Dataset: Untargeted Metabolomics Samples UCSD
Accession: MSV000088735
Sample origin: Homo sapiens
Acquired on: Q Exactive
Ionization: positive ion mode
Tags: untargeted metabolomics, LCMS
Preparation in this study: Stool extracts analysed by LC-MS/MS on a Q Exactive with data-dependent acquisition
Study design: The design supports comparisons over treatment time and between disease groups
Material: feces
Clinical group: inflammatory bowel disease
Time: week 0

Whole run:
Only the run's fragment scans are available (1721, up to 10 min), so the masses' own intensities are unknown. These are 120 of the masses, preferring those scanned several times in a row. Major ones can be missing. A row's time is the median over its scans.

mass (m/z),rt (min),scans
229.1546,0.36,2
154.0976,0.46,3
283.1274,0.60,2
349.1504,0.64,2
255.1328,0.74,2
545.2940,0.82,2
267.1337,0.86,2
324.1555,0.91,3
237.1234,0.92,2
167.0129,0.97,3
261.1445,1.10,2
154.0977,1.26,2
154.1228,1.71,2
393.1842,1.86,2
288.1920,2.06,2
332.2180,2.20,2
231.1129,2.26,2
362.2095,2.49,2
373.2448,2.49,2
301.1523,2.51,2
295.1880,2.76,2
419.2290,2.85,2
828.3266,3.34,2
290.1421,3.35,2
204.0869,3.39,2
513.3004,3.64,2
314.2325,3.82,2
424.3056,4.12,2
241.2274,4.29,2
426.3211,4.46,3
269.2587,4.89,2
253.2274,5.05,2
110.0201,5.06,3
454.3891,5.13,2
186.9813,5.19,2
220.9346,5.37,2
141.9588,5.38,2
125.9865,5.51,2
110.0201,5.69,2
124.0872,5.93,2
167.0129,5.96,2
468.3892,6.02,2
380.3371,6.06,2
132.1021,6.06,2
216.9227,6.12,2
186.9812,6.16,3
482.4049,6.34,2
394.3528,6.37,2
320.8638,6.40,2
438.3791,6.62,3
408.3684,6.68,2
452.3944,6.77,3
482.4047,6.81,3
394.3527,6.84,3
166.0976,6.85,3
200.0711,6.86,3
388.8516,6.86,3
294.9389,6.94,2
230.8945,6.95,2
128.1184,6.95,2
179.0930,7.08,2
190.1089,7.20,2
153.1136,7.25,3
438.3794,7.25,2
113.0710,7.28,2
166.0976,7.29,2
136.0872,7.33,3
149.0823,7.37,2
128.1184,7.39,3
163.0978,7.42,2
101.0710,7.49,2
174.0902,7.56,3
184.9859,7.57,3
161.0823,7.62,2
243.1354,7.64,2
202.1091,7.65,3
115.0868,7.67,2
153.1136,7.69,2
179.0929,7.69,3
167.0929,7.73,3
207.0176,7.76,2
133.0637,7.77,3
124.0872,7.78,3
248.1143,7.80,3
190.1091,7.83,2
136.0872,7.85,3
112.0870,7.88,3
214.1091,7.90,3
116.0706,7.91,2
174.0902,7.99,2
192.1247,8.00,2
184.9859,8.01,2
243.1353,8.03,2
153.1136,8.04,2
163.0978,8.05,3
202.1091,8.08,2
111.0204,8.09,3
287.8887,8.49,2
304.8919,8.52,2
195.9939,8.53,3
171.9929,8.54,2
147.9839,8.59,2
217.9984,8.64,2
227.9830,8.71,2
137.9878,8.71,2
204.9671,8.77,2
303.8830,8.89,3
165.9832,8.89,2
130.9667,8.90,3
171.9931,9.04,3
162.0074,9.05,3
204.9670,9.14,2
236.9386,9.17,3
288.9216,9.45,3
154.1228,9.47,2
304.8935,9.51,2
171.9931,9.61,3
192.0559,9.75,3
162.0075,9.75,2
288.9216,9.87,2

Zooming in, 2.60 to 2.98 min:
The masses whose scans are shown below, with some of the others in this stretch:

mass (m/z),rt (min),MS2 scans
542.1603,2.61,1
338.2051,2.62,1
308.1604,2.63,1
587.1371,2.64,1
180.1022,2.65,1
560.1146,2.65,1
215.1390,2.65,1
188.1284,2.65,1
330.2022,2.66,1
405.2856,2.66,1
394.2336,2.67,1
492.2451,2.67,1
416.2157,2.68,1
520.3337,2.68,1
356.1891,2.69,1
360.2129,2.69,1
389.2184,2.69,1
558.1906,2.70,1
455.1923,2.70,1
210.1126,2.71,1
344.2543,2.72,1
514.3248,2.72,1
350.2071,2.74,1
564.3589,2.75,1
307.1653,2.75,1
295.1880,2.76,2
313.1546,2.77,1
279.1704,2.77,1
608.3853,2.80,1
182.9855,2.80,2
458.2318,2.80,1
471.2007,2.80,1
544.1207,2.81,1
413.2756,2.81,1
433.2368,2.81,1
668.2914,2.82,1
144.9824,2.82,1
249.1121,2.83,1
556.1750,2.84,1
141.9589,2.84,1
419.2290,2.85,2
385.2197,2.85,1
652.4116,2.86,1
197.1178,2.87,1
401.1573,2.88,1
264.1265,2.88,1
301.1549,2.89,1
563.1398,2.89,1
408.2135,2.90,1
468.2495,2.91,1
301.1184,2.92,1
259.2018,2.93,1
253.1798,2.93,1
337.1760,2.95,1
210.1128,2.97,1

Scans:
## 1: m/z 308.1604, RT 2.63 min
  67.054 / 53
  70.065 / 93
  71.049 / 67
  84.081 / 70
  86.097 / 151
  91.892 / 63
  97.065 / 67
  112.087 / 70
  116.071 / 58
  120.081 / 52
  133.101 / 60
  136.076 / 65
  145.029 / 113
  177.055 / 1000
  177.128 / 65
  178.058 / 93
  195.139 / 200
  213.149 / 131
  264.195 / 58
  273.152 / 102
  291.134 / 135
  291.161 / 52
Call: [M+H]+ of C15H21N3O4, probably COc1cc(C=CC(=O)NCCCCNC(N)=O)ccc1O. (p = 0.73).
Ranked candidates for C15H21N3O4 [M+H]+:
  0.73 COc1cc(C=CC(=O)NCCCCNC(N)=O)ccc1O
  0.27 none of these
Peak assignments:
  67.054 C5H7+
  70.065 C4H8N+
  71.049 C4H7O+
  84.081 C5H10N+
  86.097 C5H12N+
  97.065 C6H9O+
  112.087 C5H10N3+ loss of C10H12O4
  116.071 C5H10NO2+ loss of C10H12N2O2
  120.081 C8H10N+ loss of C7H12N2O4
  133.101 C10H13+ loss of C5H9N3O4
  136.076 C8H10NO+ loss of C7H12N2O3
  145.029 C9H5O2+ loss of C6H17N3O2
  177.055 C10H9O3+ feruloyl acylium
  177.128 C12H17O+ loss of C3H5N3O3
  195.139 C12H19O2+ loss of C3H3N3O2
  213.149 C12H21O3+ loss of C3HN3O
  291.134 C15H19N2O4+ loss of NH3

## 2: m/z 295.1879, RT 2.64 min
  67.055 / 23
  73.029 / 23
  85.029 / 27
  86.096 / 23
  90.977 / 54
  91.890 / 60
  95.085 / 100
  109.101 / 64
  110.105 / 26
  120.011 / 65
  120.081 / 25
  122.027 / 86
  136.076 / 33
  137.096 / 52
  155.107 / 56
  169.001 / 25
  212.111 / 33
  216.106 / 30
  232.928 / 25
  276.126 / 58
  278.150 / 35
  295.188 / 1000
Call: Low-mass fragments fit 155.107 C9H15O2+, 120.081 C8H10N+, 109.101 C8H13+, 95.085 C7H11+, 86.096 C5H12N+, 85.029 C4H5O2+, 73.029 C3H5O2+, 67.055 C5H7+.

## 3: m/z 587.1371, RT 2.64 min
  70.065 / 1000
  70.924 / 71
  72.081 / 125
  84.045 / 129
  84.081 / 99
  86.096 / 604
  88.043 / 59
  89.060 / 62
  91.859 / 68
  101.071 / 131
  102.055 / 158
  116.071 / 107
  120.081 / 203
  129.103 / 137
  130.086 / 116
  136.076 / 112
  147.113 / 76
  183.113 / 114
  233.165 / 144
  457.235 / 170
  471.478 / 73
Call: Tentative formulas, best first: C34H24N2O6P+, score 0.76. If right, neutral C34H23N2O6P, [M+H]+. If C34H24N2O6P+: fragments: 136.076 C8H10NO+, 120.081 C8H10N+, 102.055 C4H8NO2+, 101.071 C4H9N2O+, 84.045 C4H6NO+, 70.065 C4H8N+.

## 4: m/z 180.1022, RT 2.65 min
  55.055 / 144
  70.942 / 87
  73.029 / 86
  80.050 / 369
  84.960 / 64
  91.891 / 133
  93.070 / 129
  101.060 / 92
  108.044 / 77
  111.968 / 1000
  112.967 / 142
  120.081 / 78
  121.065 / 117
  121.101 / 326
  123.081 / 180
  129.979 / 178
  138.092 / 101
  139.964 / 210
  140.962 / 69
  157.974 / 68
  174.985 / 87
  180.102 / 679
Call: Ion formula probably C10H14NO2+. May be an in-source fragment.

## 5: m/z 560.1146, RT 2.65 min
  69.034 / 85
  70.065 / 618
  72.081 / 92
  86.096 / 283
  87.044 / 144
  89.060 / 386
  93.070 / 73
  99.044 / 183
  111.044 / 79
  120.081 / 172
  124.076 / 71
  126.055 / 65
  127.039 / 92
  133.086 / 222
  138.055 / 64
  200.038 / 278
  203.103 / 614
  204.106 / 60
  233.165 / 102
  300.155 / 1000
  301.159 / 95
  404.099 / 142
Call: Likely formula C22H23F2N3O10S ([M+H]+, ion C22H24F2N3O10S+). This scan alone may not settle the call. (p = 0.70).
Ranked candidates for C22H23F2N3O10S [M+H]+:
  0.11 COc1ccnc(CS(=O)c2nc3ccc(OC(F)F)cc3n2C2OC(C(=O)O)C(O)C(O)C2O)c1OC (in silico)
  0.89 none of these
Peak assignments:
  69.034 C4H5O+
  70.065 C4H8N+
  72.081 C4H10N+
  86.096 C5H12N+
  87.044 C4H7O2+
  89.060 C4H9O2+
  93.070 C7H9+
  99.044 C5H7O2+
  111.044 C6H7O2+
  120.081 C8H10N+
  124.076 C7H10NO+
  133.086 C6H13O3+
  200.038 C8H10NO3S+
  203.103 C8H15N2O4+
  233.165 C14H21N2O+

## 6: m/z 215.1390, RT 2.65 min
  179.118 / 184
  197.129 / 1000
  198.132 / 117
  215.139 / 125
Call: Neutral formula C10H18N2O3 ([M+H]+); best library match Dethiobiotin, SMILES CC1NC(=O)NC1CCCCCC(=O)O. Class: Lipids and lipid-like molecules > Fatty Acyls.
Peak assignments:
  179.118 C10H15N2O+ loss of 2 H2O
  197.129 C10H17N2O2+ loss of H2O
  215.139 C10H19N2O3+ (precursor)

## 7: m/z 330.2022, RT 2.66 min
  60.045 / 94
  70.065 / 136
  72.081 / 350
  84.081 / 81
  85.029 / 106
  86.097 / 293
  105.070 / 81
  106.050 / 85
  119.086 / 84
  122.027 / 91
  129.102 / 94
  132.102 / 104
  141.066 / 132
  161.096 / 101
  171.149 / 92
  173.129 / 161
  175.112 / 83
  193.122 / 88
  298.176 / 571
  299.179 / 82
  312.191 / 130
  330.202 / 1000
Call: Ion formula probably C15H28N3O5+. (p = 0.80).
Peak assignments:
  60.045 C2H6NO+
  70.065 C4H8N+
  72.081 C4H10N+
  84.081 C5H10N+
  85.029 C4H5O2+
  86.097 C5H12N+
  105.070 C8H9+
  106.050 C3H8NO3+
  119.086 C9H11+
  129.102 C6H13N2O+
  132.102 C6H14NO2+ loss of C9H14N2O3
  141.066 C6H9N2O2+ loss of C9H19NO3
  161.096 C11H13O+
  171.149 C9H19N2O+ loss of C6H9NO4
  173.129 C8H17N2O2+ loss of C7H11NO3
  175.112 C12H15O+
  193.122 C12H17O2+ loss of C3H11N3O3
  298.176 C14H24N3O4+ loss of CH4O
  312.191 C15H26N3O4+ loss of H2O
  330.202 C15H28N3O5+ (precursor)

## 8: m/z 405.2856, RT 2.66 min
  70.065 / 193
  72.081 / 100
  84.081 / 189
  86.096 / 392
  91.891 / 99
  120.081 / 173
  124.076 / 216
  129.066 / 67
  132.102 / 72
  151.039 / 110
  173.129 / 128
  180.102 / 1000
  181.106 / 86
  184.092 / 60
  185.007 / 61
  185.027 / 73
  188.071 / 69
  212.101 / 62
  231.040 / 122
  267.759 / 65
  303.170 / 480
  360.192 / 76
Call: Tentative formulas, best first: C22H37N4O3+, score 0.12. Low-mass fragments fit 173.129 C8H17N2O2+, 132.102 C6H14NO2+, 129.066 C5H9N2O2+, 124.076 C7H10NO+, 120.081 C8H10N+, 86.096 C5H12N+, 84.081 C5H10N+, 72.081 C4H10N+, 70.065 C4H8N+.

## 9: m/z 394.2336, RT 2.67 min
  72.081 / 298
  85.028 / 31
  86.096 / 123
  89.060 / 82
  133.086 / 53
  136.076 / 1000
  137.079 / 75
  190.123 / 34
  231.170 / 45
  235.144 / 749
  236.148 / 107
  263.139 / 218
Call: Likely formula C20H31N3O5 ([M+H]+, ion C20H32N3O5+). (p = 0.94).
Ranked candidates for C20H31N3O5 [M+H]+:
  0.07 Tyr-Val-Leu, CC(C)CC(NC(=O)C(NC(=O)C(N)Cc1ccc(O)cc1)C(C)C)C(=O)O
  0.03 Val-Tyr-Ile, CCC(C)C(NC(=O)C(Cc1ccc(O)cc1)NC(=O)C(N)C(C)C)C(=O)O
  0.90 none of these
Peak assignments:
  72.081 C4H10N+
  86.096 C5H12N+
  136.076 C8H10NO+
  231.170 C11H23N2O3+ loss of C9H9NO2
  235.144 C13H19N2O2+ loss of C7H13NO3
  263.139 C14H19N2O3+ loss of C6H13NO2

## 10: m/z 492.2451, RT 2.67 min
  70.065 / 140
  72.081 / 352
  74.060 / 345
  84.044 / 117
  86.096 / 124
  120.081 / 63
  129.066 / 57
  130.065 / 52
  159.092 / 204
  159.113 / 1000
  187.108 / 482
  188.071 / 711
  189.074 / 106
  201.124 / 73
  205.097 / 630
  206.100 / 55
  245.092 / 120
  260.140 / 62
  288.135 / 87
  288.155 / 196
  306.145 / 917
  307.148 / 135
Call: Likely formula C23H33N5O7 ([M+H]+, ion C23H34N5O7+). (p = 0.99).
Ranked candidates for C23H33N5O7 [M+H]+:
  0.21 CC(C)C(NC(=O)C(N)CO)C(=O)NC(C(=O)NC(Cc1c[nH]c2ccccc12)C(=O)O)C(C)O (in silico)
  0.79 none of these
Peak assignments:
  70.065 C4H8N+
  72.081 C4H10N+
  74.060 C3H8NO+
  84.044 C4H6NO+
  86.096 C5H12N+
  120.081 C8H10N+
  129.066 C5H9N2O2+
  130.065 C9H8N+
  159.092 C10H11N2+
  159.113 C7H15N2O2+
  187.108 C8H15N2O3+
  188.071 C11H10NO2+
  201.124 C9H17N2O3+
  205.097 C11H13N2O2+
  245.092 C13H13N2O3+
  260.140 C14H18N3O2+
  288.135 C15H18N3O3+
  288.155 C12H22N3O5+
  306.145 C15H20N3O4+ loss of C8H14N2O3

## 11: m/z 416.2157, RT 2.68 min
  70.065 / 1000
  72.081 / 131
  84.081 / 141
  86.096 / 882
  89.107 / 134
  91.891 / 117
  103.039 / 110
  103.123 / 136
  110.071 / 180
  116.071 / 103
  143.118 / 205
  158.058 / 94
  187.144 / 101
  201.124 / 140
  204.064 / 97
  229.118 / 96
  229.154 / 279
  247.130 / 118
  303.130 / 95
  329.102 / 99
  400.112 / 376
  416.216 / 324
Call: Appears at about the same time as scan 9, and the two masses fit one molecule, C20H31N3O5, as [M+H]+ there and [M+Na]+ here. So this ion is probably C20H31N3NaO5+.
Peak assignments:
  70.065 C4H8N+
  72.081 C4H10N+
  84.081 C5H10N+
  86.096 C5H12N+
  89.107 C4H13N2+
  103.039 C4H7O3+
  103.123 C5H15N2+
  110.071 C5H8N3+
  116.071 C5H10NO2+
  143.118 C7H15N2O+
  158.058 C8H9NNaO+
  187.144 C9H19N2O2+
  201.124 C9H17N2O3+
  204.064 C9H11NNaO3+
  229.118 C10H17N2O4+ loss of C10H14NNaO
  229.154 C11H21N2O3+ loss of C9H10NNaO2
  247.130 C10H19N2O5+ loss of C10H12NNa
  416.216 C20H31N3NaO5+ (precursor)

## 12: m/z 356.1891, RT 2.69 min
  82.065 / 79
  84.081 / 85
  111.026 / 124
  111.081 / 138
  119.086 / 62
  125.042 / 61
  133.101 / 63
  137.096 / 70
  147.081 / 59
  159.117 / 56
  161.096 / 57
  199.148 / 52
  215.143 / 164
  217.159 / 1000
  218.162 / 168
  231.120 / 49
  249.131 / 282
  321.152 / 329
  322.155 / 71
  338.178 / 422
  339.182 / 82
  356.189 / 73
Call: Ion formula C18H30NO4S+; adduct and structure open. (p = 0.93).
Peak assignments:
  82.065 C5H8N+
  84.081 C5H10N+
  111.026 C6H7S+
  111.081 C7H11O+
  119.086 C9H11+
  125.042 C7H9S+
  133.101 C10H13+
  137.096 C9H13O+
  147.081 C10H11O+
  159.117 C12H15+ loss of C6H15NO4S
  161.096 C11H13O+ loss of C7H17NO3S
  199.148 C15H19+
  215.143 C15H19O+
  217.159 C15H21O+ loss of C3H9NO3S
  231.120 C15H19S+
  249.131 C15H21OS+ loss of C3H9NO3
  321.152 C18H25O3S+ loss of H2O + NH3
  338.178 C18H28NO3S+ loss of H2O
  356.189 C18H30NO4S+ (precursor)

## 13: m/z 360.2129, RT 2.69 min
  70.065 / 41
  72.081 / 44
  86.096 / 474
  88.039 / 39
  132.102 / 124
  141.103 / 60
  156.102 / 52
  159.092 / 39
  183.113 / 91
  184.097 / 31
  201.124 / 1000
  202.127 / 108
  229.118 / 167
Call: Likely formula C16H29N3O6 ([M+H]+, ion C16H30N3O6+). (p = 0.99). Likely class: Polypeptides.
Ranked candidates for C16H29N3O6 [M+H]+:
  0.11 Asp-Ile-Ile, CCC(C)C(NC(=O)C(NC(=O)C(N)CC(=O)O)C(C)CC)C(=O)O
  0.08 Asp-Leu-Ile, CCC(C)C(NC(=O)C(CC(C)C)NC(=O)C(N)CC(=O)O)C(=O)O
  0.07 Asp-Leu-Leu, CC(C)CC(NC(=O)C(CC(C)C)NC(=O)C(N)CC(=O)O)C(=O)O
  0.07 Asp-Ile-Leu, CCC(C)C(NC(=O)C(N)CC(=O)O)C(=O)NC(CC(C)C)C(=O)O
  0.67 none of these
Peak assignments:
  70.065 C4H8N+
  72.081 C4H10N+
  86.096 C5H12N+
  132.102 C6H14NO2+
  141.103 C7H13N2O+
  156.102 C8H14NO2+
  183.113 C9H15N2O2+ loss of C7H15NO4
  201.124 C9H17N2O3+ loss of C7H13NO3
  229.118 C10H17N2O4+ loss of C6H13NO2

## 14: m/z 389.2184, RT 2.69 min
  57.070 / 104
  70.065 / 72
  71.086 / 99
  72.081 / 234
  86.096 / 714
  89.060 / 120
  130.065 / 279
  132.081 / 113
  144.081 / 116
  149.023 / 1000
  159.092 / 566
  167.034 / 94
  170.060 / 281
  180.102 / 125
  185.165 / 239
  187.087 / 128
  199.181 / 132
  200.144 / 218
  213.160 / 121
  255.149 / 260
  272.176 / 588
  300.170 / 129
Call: Tentatively CCC(C)C(NC(=O)C(N)Cc1c[nH]c2ccccc12)C(=O)NC(C)C(=O)O or a related isomer (C20H28N4O4, [M+H]+). (p = 0.51).
Peak assignments:
  57.070 C4H9+
  70.065 C4H8N+
  71.086 C5H11+
  72.081 C4H10N+
  86.096 C5H12N+
  130.065 C9H8N+
  132.081 C9H10N+
  144.081 C10H10N+
  149.023 C8H5O3+
  159.092 C10H11N2+
  167.034 C8H7O4+
  170.060 C11H8NO+
  180.102 C10H14NO2+
  185.165 C10H21N2O+
  187.087 C11H11N2O+
  199.181 C11H23N2O+ loss of C9H6N2O3
  200.144 C14H18N+ loss of C6H11N3O4
  213.160 C11H21N2O2+ loss of C9H8N2O2
  255.149 C16H19N2O+ loss of C4H10N2O3
  272.176 C16H22N3O+ loss of C4H7NO3
  300.170 C17H22N3O2+ loss of C3H7NO2

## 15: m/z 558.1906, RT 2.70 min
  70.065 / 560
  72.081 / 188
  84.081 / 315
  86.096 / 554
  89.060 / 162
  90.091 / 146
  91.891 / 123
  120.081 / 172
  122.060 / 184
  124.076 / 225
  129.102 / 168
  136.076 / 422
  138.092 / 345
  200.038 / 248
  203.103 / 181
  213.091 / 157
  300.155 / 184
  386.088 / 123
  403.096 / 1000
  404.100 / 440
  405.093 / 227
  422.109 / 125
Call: Low-mass fragments fit 138.092 C8H12NO+, 136.076 C8H10NO+, 129.102 C6H13N2O+, 124.076 C7H10NO+, 122.060 C7H8NO+, 120.081 C8H10N+, 90.091 C4H12NO+, 89.060 C4H9O2+, 86.096 C5H12N+, 84.081 C5H10N+, 72.081 C4H10N+, 70.065 C4H8N+.

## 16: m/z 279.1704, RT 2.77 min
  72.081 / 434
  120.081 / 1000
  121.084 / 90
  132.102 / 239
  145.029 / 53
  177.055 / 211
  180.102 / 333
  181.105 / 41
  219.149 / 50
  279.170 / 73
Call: Likely formula C15H22N2O3 ([M+H]+, ion C15H23N2O3+). (p = 0.97). Likely class: Carboxylic acids and derivatives.
Ranked candidates for C15H22N2O3 [M+H]+:
  0.20 COC(=O)C(Cc1ccccc1)NC(=O)C(N)C(C)C
  0.80 none of these
Peak assignments:
  72.081 C4H10N+
  120.081 C8H10N+ loss of C7H13NO3
  132.102 C6H14NO2+ loss of C9H9NO
  145.029 C9H5O2+
  177.055 C10H9O3+ loss of C5H14N2
  180.102 C10H14NO2+ loss of C5H9NO
  219.149 C13H19N2O+ loss of C2H4O2
  279.170 C15H23N2O3+ (precursor)

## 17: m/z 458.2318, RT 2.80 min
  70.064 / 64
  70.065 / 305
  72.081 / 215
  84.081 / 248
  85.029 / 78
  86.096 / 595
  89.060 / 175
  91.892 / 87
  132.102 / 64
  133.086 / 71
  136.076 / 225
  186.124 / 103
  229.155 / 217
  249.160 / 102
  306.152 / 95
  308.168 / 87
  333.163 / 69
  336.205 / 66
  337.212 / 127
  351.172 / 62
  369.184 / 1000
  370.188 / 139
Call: Tentative formulas, best first: C21H36N3O6S+, score 0.45. Low-mass fragments fit 136.076 C8H10NO+, 133.086 C6H13O3+, 132.102 C6H14NO2+, 89.060 C4H9O2+, 86.096 C5H12N+, 85.029 C4H5O2+, 84.081 C5H10N+, 72.081 C4H10N+, 70.065 C4H8N+.

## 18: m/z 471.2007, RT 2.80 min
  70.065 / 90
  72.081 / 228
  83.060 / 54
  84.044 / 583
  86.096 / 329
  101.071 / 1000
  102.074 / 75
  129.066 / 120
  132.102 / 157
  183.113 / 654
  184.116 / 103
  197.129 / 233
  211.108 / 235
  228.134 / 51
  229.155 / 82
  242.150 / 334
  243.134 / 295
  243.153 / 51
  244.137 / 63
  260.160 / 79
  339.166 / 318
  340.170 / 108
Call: Low-mass fragments fit 132.102 C6H14NO2+, 129.066 C5H9N2O2+, 101.071 C4H9N2O+, 86.096 C5H12N+, 84.044 C4H6NO+, 83.060 C4H7N2+, 72.081 C4H10N+, 70.065 C4H8N+.

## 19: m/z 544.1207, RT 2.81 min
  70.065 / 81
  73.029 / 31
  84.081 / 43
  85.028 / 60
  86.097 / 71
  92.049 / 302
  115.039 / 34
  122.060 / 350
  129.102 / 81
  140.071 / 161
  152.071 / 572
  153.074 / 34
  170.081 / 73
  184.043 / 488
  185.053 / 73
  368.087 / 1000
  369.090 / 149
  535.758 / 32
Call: Tentative formulas, best first: C25H26N3O7S2+, score 0.28. Low-mass fragments fit 170.081 C8H12NO3+, 152.071 C8H10NO2+, 140.071 C7H10NO2+, 129.102 C6H13N2O+, 122.060 C7H8NO+, 92.049 C6H6N+, 86.097 C5H12N+, 85.028 C4H5O2+, 70.065 C4H8N+.

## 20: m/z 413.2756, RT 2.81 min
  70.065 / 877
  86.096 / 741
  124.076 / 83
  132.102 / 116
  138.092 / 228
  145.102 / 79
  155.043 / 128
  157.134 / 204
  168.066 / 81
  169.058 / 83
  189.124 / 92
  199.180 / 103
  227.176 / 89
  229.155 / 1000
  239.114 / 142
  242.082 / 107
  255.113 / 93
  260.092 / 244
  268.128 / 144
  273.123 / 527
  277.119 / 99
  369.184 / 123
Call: Likely formula C20H36N4O5 ([M+H]+, ion C20H37N4O5+). (p = 0.87).
Peak assignments:
  70.065 C4H8N+
  86.096 C5H12N+
  124.076 C7H10NO+
  132.102 C6H14NO2+
  138.092 C8H12NO+
  145.102 C11H13+
  157.134 C8H17N2O+
  168.066 C8H10NO3+
  189.124 C8H17N2O3+
  199.180 C11H23N2O+
  227.176 C12H23N2O2+ loss of C8H14N2O3
  229.155 C11H21N2O3+ loss of C9H16N2O2
  239.114 C10H15N4O3+ loss of C10H22O2

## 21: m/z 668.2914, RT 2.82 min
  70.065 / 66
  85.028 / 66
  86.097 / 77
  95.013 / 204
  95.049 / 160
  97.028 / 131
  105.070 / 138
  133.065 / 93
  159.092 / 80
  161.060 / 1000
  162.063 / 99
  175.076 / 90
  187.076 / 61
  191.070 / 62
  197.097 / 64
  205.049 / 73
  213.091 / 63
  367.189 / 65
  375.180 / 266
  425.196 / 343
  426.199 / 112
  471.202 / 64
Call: Likely formula C32H42O14 ([M+NH4]+, ion C32H46NO14+). (p = 0.97).
Ranked candidates for C32H42O14 [M+NH4]+:
  0.47 CC1(C)OC2CC(=O)OCC23C1CC(=O)C1(C)C3CCC(C)(C(OC2OC(CO)C(O)C(O)C2O)c2ccoc2)C12OC2C(=O)O
  0.08 Ichangin 4-glucoside, CC(C)(O)C1CC(=O)C2(C)C(CCC3(C)C(c4ccoc4)OC(=O)C4OC432)C12COC(=O)CC2OC1OC(CO)C(O)C(O)C1O
  0.03 CC(C)(OC1OC(CO)C(O)C(O)C1O)C1CC(=O)C2(C)C(CCC3(C)C(c4ccoc4)OC(=O)C4OC432)C12COC(=O)CC2O
  0.42 none of these
Peak assignments:
  85.028 C4H5O2+
  95.013 C5H3O2+
  95.049 C6H7O+
  97.028 C5H5O2+
  105.070 C8H9+
  133.065 C9H9O+
  161.060 C10H9O2+
  175.076 C11H11O2+
  187.076 C12H11O2+
  191.070 C11H11O3+
  197.097 C14H13O+
  205.049 C11H9O4+
  213.091 C14H13O2+
  375.180 C21H27O6+
  425.196 C25H29O6+
  471.202 C26H31O8+ loss of C6H15NO6

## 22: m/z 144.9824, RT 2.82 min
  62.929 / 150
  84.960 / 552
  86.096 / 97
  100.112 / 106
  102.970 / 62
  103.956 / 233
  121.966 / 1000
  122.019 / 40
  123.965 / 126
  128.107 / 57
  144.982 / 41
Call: Reads as inorganic or metal-containing ion. (p = 0.80)

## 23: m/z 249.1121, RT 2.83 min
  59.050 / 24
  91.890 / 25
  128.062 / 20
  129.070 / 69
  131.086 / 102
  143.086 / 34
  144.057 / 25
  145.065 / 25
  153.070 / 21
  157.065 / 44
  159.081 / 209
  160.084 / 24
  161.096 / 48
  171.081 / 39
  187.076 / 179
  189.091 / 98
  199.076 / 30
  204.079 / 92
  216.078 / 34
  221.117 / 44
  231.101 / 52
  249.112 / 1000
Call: Ion formula C14H17O4+; adduct and structure open. (p = 1.00).
Peak assignments:
  59.050 C3H7O+ loss of C11H10O3
  129.070 C10H9+ loss of C4H8O4
  131.086 C10H11+ loss of C4H6O4
  143.086 C11H11+ loss of C3H6O4
  144.057 C10H8O+•
  145.065 C10H9O+ loss of C4H8O3
  153.070 C12H9+
  157.065 C11H9O+ loss of C3H8O3
  159.081 C11H11O+ loss of C3H6O3
  161.096 C11H13O+ loss of C3H4O3
  171.081 C12H11O+ loss of C2H6O3
  187.076 C12H11O2+ loss of C2H6O2
  189.091 C12H13O2+ loss of C2H4O2
  199.076 C13H11O2+
  204.079 C12H12O3+•
  216.078 C13H12O3+•
  221.117 C13H17O3+ loss of CO
  231.101 C14H15O3+ loss of H2O
  249.112 C14H17O4+ (precursor)

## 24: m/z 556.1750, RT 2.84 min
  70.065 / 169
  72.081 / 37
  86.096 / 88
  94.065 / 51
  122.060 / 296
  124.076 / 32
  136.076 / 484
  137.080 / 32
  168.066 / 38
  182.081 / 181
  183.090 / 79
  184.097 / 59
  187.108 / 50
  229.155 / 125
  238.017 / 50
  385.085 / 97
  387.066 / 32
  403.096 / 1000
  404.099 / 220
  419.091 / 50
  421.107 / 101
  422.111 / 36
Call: Tentative formulas, best first: C27H30N3O8S+, score 0.28. Low-mass fragments fit 136.076 C8H10NO+, 122.060 C7H8NO+, 94.065 C6H8N+, 86.096 C5H12N+, 70.065 C4H8N+.

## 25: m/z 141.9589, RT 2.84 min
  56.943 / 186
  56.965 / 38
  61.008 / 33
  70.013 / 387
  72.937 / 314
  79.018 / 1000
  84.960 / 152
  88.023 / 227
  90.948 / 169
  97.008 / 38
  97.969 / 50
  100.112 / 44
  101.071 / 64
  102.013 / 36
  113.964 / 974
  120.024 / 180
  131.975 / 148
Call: Reads as inorganic or metal-containing ion. (p = 0.80)

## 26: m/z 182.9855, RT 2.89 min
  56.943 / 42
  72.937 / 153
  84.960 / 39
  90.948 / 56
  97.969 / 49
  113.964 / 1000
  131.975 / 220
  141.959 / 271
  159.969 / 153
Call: Reads as inorganic or metal-containing ion. (p = 0.80)

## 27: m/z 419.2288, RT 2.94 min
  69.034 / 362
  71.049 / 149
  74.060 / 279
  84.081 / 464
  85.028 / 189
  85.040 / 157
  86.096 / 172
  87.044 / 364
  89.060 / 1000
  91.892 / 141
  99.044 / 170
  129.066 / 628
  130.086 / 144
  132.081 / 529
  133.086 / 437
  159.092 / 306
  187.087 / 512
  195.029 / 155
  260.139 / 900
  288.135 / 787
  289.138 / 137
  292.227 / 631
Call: Likely formula C21H30N4O5 ([M+H]+, ion C21H31N4O5+). (p = 0.78).
Ranked candidates for C21H30N4O5 [M+H]+:
  0.10 CCC(C)C(NC(=O)C(NC(=O)N1CC(=O)Nc2ccccc21)C(C)CC)C(=O)O
  0.05 CCC(C)C(NC(=O)C(Cc1c[nH]c2ccccc12)NC(=O)C(N)C(C)O)C(=O)O
  0.05 CCC(C)C(NC(=O)N1CC(=O)Nc2ccccc21)C(=O)NC(CC(C)C)C(=O)O
  0.04 CCC(C)C(NC(=O)C(Cc1c[nH]c2ccccc12)NC(=O)C(N)CCO)C(=O)O (in silico)
  0.76 none of these
Peak assignments:
  69.034 C4H5O+
  71.049 C4H7O+
  74.060 C3H8NO+
  84.081 C5H10N+
  85.028 C4H5O2+
  85.040 C3H5N2O+
  86.096 C5H12N+
  87.044 C4H7O2+
  99.044 C5H7O2+
  129.066 C5H9N2O2+
  130.086 C6H12NO2+
  132.081 C9H10N+
  159.092 C10H11N2+
  187.087 C11H11N2O+
  195.029 C9H7O5+
  260.139 C14H18N3O2+ loss of C7H13NO3
  288.135 C15H18N3O3+ loss of C6H13NO2
  292.227 C18H30NO2+ loss of C3HN3O3

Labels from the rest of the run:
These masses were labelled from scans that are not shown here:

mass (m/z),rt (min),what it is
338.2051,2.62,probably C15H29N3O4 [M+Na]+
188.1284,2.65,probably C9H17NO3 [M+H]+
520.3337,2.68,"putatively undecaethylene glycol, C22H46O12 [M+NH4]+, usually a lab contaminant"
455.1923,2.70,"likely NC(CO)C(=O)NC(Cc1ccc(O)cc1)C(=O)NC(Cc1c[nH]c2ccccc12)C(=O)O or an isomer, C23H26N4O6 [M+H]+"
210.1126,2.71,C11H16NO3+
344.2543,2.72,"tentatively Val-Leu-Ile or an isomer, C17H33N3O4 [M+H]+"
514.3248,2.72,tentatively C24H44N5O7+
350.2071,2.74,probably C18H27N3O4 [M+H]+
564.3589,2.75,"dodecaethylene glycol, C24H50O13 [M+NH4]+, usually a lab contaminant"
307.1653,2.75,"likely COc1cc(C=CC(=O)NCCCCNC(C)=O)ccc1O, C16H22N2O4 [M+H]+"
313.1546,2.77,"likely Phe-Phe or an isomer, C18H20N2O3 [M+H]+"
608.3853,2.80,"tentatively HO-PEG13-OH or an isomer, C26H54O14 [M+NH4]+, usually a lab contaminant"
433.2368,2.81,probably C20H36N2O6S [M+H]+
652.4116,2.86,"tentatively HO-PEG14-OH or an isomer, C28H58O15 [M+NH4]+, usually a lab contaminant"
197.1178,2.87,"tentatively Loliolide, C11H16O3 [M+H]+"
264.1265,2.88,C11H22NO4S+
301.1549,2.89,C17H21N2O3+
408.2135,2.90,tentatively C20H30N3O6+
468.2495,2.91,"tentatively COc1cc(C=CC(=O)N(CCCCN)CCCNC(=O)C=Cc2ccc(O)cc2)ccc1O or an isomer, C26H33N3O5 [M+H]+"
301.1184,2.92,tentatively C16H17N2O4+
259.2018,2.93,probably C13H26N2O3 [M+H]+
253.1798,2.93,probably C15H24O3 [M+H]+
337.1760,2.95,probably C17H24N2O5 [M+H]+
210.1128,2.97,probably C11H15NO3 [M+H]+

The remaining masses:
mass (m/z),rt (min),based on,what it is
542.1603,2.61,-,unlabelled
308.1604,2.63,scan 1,"likely COc1cc(C=CC(=O)NCCCCNC(N)=O)ccc1O, C15H21N3O4 [M+H]+"
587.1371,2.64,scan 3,unlabelled
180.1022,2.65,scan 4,tentatively C10H14NO2+
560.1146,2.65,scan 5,probably C22H23F2N3O10S [M+H]+
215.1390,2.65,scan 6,"putatively Dethiobiotin, C10H18N2O3 [M+H]+"
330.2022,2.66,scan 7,tentatively C15H28N3O5+
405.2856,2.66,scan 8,unlabelled
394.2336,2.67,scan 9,probably C20H31N3O5 [M+H]+
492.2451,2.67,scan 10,probably C23H33N5O7 [M+H]+
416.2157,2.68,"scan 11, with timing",probably [M+Na]+ of the molecule that gives 394.2336 (C20H31N3O5)
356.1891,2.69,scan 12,C18H30NO4S+
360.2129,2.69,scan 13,probably C16H29N3O6 [M+H]+
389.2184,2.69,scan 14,"tentatively CCC(C)C(NC(=O)C(N)Cc1c[nH]c2ccccc12)C(=O)NC(C)C(=O)O or an isomer, C20H28N4O4 [M+H]+"
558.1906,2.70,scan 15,unlabelled
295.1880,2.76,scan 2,unlabelled
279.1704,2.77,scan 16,probably C15H22N2O3 [M+H]+
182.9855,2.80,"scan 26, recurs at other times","probably an inorganic or metal-containing ion (perhaps background, or a peak's tail)"
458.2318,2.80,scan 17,unlabelled
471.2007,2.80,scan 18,unlabelled
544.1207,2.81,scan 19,unlabelled
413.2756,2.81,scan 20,probably C20H36N4O5 [M+H]+
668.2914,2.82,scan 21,probably C32H42O14 [M+NH4]+
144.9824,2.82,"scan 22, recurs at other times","probably an inorganic or metal-containing ion (perhaps background, or a peak's tail)"
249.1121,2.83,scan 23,C14H17O4+
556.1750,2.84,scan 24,unlabelled
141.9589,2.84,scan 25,probably an inorganic or metal-containing ion
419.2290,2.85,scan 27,probably C21H30N4O5 [M+H]+
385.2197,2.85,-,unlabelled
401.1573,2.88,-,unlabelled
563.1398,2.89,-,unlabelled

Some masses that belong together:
- At 2.67 min, 2 masses probably come from one molecule, C20H31N3O5: 394.2336 [M+H]+ and 416.2157 [M+Na]+.